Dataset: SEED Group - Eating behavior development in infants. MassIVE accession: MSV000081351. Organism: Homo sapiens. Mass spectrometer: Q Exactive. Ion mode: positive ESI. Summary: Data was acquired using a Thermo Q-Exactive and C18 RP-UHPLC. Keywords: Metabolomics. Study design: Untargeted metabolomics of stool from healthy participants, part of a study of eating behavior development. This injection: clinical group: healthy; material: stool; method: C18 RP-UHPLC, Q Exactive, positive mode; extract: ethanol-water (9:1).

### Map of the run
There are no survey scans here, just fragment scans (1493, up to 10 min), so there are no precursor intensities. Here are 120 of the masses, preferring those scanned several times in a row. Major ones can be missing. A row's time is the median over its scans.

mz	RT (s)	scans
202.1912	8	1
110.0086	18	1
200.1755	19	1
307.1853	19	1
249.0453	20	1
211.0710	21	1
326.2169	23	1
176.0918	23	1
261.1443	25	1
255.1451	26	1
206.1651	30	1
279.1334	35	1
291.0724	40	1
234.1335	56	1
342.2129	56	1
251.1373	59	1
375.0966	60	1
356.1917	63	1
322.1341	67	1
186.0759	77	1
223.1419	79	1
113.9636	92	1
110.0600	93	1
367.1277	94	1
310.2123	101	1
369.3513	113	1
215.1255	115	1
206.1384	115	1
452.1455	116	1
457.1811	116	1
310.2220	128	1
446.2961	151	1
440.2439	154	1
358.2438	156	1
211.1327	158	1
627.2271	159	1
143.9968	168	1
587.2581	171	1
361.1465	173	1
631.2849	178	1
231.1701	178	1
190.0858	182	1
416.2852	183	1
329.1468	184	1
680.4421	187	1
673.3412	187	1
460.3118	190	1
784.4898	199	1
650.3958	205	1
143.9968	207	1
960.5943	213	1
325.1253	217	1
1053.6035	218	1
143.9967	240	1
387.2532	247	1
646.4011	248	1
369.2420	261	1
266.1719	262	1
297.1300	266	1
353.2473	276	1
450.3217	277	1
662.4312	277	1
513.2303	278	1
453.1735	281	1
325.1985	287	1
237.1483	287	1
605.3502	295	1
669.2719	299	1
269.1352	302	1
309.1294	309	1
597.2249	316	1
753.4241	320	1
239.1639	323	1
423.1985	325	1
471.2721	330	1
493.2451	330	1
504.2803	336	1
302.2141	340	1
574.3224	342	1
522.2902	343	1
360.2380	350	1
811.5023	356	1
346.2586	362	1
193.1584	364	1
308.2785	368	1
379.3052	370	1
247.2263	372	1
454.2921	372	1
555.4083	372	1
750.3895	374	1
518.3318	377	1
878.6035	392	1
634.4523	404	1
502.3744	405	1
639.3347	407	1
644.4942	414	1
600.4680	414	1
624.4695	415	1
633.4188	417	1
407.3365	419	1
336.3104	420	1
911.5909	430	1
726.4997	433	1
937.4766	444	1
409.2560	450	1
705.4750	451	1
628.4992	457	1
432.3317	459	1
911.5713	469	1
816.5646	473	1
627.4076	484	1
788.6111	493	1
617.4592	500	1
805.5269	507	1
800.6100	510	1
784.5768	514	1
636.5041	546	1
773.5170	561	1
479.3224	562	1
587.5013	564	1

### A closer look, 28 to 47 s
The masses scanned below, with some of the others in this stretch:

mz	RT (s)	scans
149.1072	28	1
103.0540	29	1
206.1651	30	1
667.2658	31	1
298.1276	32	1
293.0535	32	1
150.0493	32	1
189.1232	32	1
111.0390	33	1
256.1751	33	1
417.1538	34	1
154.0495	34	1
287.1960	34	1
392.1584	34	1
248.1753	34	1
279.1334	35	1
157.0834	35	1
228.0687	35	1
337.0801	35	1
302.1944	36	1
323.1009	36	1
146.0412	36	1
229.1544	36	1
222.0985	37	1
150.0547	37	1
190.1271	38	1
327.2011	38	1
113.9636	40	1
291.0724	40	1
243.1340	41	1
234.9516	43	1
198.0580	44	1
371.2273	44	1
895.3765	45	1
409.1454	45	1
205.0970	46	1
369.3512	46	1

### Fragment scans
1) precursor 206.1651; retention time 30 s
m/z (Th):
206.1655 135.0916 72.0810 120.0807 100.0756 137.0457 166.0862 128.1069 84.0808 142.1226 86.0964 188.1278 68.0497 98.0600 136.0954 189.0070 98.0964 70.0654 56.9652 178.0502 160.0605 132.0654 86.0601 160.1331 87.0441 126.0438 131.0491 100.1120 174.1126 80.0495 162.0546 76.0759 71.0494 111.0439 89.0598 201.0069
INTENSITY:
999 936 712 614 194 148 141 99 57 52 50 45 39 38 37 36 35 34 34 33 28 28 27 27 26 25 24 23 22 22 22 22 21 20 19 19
Best ion formula, uncertain: C12H20N3+.
Assigned peaks:
206.1655 precursor
135.0916 C8H11N2+
120.0807 C8H10N+
86.0964 C5H12N+
84.0808 C5H10N+
72.0810 C4H10N+
68.0497 C4H6N+
Possible structures for C12H19N3 [M+H]+ (probability):
0.14 4-(4-ethylpiperazin-1-yl)aniline, CCN1CCN(c2ccc(N)cc2)CC1
0.86 other

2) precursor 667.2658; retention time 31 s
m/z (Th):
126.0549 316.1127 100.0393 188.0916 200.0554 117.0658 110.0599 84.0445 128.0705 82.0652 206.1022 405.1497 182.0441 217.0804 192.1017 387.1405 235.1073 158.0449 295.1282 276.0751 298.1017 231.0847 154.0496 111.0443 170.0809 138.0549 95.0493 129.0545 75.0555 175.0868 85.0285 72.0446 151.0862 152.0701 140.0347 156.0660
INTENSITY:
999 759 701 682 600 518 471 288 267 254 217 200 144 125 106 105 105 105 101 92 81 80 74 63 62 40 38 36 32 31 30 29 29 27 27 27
Candidate ion formulas, none certain: C26H43N4O16+, score 0.34. By mass alone: 170.0809 C8H12NO3+, 158.0449 C6H8NO4+, 154.0496 C7H8NO3+, 128.0705 C6H10NO2+, 126.0549 C6H8NO2+, 117.0658 C4H9N2O2+, 111.0443 C6H7O2+, 110.0599 C6H8NO+, 100.0393 C4H6NO2+, 84.0445 C4H6NO+, 82.0652 C5H8N+. Commonly read as 84.0445 (glutamate or glutamine fragment), though other structures fit.

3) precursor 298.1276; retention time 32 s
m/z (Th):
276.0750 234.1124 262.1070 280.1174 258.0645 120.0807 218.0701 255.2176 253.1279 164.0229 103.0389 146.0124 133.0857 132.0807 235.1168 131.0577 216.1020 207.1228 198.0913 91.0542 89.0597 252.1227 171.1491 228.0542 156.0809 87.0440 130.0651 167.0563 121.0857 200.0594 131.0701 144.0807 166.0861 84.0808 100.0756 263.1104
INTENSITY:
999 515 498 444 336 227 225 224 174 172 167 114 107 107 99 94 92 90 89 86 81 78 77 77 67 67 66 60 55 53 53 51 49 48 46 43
Ion C14H20NO6+, likely [M+H]+ of C14H19NO6; structure open.

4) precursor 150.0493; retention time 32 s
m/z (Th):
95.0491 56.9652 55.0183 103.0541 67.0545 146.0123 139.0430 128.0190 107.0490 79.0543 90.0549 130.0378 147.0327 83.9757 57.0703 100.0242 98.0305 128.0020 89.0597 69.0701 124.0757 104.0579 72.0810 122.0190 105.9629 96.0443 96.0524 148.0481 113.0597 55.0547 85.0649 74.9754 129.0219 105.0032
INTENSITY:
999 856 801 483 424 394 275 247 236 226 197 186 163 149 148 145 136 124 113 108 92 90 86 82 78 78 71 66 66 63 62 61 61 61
By mass alone: 103.0541 C8H7+, 79.0543 C6H7+.

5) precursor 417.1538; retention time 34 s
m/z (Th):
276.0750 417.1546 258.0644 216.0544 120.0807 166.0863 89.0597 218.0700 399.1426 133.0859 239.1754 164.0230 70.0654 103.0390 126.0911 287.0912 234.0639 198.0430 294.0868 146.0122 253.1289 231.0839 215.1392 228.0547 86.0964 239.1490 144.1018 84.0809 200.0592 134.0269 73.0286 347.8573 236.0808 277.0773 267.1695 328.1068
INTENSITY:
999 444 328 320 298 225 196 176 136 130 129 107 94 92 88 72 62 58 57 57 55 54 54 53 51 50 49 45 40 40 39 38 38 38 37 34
Losses from the precursor: H2O to 399.1426. By mass alone: 126.0911 C7H12NO+, 120.0807 C8H10N+, 103.0390 C4H7O3+, 89.0597 C4H9O2+, 86.0964 C5H12N+, 70.0654 C4H8N+. Commonly read as 120.0807 (phenylalanine immonium), 89.0597 (polyethylene glycol unit), though other structures fit.

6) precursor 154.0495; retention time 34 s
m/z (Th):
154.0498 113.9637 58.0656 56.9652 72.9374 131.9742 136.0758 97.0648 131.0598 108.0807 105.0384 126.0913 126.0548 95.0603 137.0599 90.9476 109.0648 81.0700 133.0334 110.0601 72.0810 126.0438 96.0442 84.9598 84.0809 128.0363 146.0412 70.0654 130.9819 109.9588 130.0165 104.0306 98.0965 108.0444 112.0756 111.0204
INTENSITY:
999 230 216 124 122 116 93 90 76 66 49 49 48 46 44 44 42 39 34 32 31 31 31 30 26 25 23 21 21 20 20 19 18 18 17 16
Best ion formula, uncertain: C7H8NO3+.

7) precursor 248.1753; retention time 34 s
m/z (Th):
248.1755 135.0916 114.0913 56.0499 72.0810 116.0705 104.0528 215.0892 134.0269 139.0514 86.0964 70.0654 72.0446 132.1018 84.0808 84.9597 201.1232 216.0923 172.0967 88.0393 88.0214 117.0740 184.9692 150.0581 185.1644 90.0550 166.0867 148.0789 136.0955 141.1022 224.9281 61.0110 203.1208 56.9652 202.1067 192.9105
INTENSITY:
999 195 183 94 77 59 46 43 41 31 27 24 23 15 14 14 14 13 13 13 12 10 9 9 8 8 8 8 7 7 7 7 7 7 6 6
Candidate ion formulas, none certain: C14H22N3O+, score 0.45. By mass alone: 135.0916 C8H11N2+, 114.0913 C6H12NO+, 86.0964 C5H12N+, 84.0808 C5H10N+, 72.0810 C4H10N+, 72.0446 C3H6NO+, 70.0654 C4H8N+, 56.0499 C3H6N+.

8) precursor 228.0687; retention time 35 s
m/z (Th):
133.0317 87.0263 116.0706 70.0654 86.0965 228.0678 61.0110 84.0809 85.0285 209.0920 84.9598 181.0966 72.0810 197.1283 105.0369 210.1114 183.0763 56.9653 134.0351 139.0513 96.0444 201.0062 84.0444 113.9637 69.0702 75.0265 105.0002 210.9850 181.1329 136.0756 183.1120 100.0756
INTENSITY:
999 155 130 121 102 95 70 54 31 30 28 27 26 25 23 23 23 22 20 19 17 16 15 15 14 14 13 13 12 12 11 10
Best ion formula, uncertain: C10H14NO3S+.
Assigned peaks:
228.0678 precursor
133.0317 C5H9O2S+
116.0706 C5H10NO2+
87.0263 C4H7S+
84.0809 C5H10N+
70.0654 C4H8N+
61.0110 C2H5S+
Possible structures for C10H14NO3S [M]+ (probability):
0.17 CSCCC(C(=O)O)[n+]1cccc(O)c1 (in silico)
0.83 other

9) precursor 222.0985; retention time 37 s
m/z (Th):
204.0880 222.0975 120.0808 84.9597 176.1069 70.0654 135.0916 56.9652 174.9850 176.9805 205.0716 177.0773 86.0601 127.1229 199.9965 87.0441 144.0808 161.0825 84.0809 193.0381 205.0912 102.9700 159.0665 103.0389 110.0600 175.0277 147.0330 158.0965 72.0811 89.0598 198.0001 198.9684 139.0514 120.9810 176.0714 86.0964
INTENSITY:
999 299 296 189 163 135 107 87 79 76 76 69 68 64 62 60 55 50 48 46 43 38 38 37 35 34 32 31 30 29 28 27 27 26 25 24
Ion C9H12N5O2+, likely [M+H]+ of C9H11N5O2; structure open.
Assigned peaks:
222.0975 precursor
205.0716 C9H9N4O2+
204.0880 C9H10N5O+
177.0773 C8H9N4O+
161.0825 C8H9N4+
135.0916 C8H11N2+
87.0441 C4H7O2+
86.0601 C4H8NO+
84.0809 C5H10N+
70.0654 C4H8N+

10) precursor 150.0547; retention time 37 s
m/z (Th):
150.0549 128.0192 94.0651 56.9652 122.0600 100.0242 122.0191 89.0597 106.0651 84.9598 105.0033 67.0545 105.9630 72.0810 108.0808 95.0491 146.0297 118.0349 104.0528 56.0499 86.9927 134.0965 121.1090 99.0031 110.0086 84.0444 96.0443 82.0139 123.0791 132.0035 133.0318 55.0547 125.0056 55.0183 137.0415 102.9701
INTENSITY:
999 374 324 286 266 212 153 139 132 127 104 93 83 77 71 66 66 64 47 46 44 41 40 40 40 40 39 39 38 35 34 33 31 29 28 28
Ion formula C8H8NO2+; adduct and structure open. A better scan would help confirm this.

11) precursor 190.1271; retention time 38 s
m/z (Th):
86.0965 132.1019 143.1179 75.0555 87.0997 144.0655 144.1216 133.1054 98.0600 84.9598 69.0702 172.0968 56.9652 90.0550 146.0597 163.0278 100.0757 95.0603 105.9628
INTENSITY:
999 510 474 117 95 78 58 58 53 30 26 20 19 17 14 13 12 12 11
Ion C8H17N2O3+, likely [M+H]+ of C8H16N2O3; structure open. Class: Carboxylic acids and derivatives. What was isolated is the M+1 isotope of that ion.

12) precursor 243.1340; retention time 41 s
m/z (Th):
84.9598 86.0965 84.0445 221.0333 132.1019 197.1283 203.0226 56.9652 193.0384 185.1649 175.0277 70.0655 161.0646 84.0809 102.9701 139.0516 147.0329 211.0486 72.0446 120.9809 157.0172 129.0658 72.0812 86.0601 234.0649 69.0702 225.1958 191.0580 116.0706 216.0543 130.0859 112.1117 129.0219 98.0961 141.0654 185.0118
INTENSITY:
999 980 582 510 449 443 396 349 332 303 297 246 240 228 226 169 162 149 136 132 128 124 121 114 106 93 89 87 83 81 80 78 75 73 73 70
Ion formula C11H19N2O4+; adduct and structure open. A better scan would help confirm this.

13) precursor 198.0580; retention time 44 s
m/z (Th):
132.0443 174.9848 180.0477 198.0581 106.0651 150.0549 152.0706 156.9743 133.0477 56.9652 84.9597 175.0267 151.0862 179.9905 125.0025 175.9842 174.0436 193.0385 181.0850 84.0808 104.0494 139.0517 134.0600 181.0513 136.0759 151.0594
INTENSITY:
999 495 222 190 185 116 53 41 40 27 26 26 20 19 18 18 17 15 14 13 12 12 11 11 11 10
Best ion formula, uncertain: C9H12NO2S+.
Assigned peaks:
198.0581 precursor
180.0477 C9H10NOS+
152.0706 C8H10NO2+
150.0549 C8H8NO2+
132.0443 C8H6NO+
106.0651 C7H8N+

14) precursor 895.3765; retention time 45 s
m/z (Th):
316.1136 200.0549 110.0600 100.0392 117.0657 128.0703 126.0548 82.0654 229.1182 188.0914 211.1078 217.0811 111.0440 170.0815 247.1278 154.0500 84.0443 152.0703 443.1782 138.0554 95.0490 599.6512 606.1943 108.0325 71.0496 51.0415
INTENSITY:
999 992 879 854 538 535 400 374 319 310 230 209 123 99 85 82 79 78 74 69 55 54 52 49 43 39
By mass alone: 170.0815 C8H12NO3+, 154.0500 C7H8NO3+, 152.0703 C8H10NO2+, 138.0554 C7H8NO2+, 128.0703 C6H10NO2+, 126.0548 C6H8NO2+, 117.0657 C4H9N2O2+, 111.0440 C6H7O2+, 110.0600 C6H8NO+, 100.0392 C4H6NO2+, 95.0490 C6H7O+, 84.0443 C4H6NO+, 82.0654 C5H8N+.

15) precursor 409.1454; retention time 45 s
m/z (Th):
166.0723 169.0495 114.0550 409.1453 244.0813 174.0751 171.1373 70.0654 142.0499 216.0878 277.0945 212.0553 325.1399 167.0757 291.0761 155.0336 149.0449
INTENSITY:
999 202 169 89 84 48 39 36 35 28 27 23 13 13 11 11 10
By mass alone: 169.0495 C8H9O4+, 166.0723 C6H8N5O+, 114.0550 C5H8NO2+.

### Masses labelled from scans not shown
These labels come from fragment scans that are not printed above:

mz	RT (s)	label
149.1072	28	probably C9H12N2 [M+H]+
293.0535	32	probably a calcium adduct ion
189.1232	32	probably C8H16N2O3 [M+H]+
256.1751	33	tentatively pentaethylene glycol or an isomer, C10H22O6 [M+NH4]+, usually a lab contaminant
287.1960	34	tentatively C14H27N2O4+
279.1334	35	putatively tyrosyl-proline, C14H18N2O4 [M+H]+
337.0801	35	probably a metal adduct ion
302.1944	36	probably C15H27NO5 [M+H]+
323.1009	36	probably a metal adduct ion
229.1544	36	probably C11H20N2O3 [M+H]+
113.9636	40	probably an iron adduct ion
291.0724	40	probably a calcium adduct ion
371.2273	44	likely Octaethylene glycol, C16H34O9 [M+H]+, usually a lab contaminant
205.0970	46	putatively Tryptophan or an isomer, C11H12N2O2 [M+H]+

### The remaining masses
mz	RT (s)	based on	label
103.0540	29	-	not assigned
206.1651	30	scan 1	tentatively C12H20N3+
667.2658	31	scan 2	not assigned
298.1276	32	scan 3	probably C14H19NO6 [M+H]+
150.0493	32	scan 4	not assigned
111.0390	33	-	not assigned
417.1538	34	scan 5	not assigned
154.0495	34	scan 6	tentatively C7H8NO3+
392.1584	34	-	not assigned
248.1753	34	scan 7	not assigned
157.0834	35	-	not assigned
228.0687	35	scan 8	tentatively C10H14NO3S+
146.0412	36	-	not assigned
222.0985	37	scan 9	probably C9H11N5O2 [M+H]+
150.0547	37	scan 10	probably C8H8NO2+
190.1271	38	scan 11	perhaps an isotope peak of C8H17N2O3+
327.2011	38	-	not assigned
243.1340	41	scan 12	probably C11H19N2O4+
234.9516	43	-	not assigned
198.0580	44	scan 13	tentatively C9H12NO2S+
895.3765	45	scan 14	not assigned
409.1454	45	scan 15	not assigned
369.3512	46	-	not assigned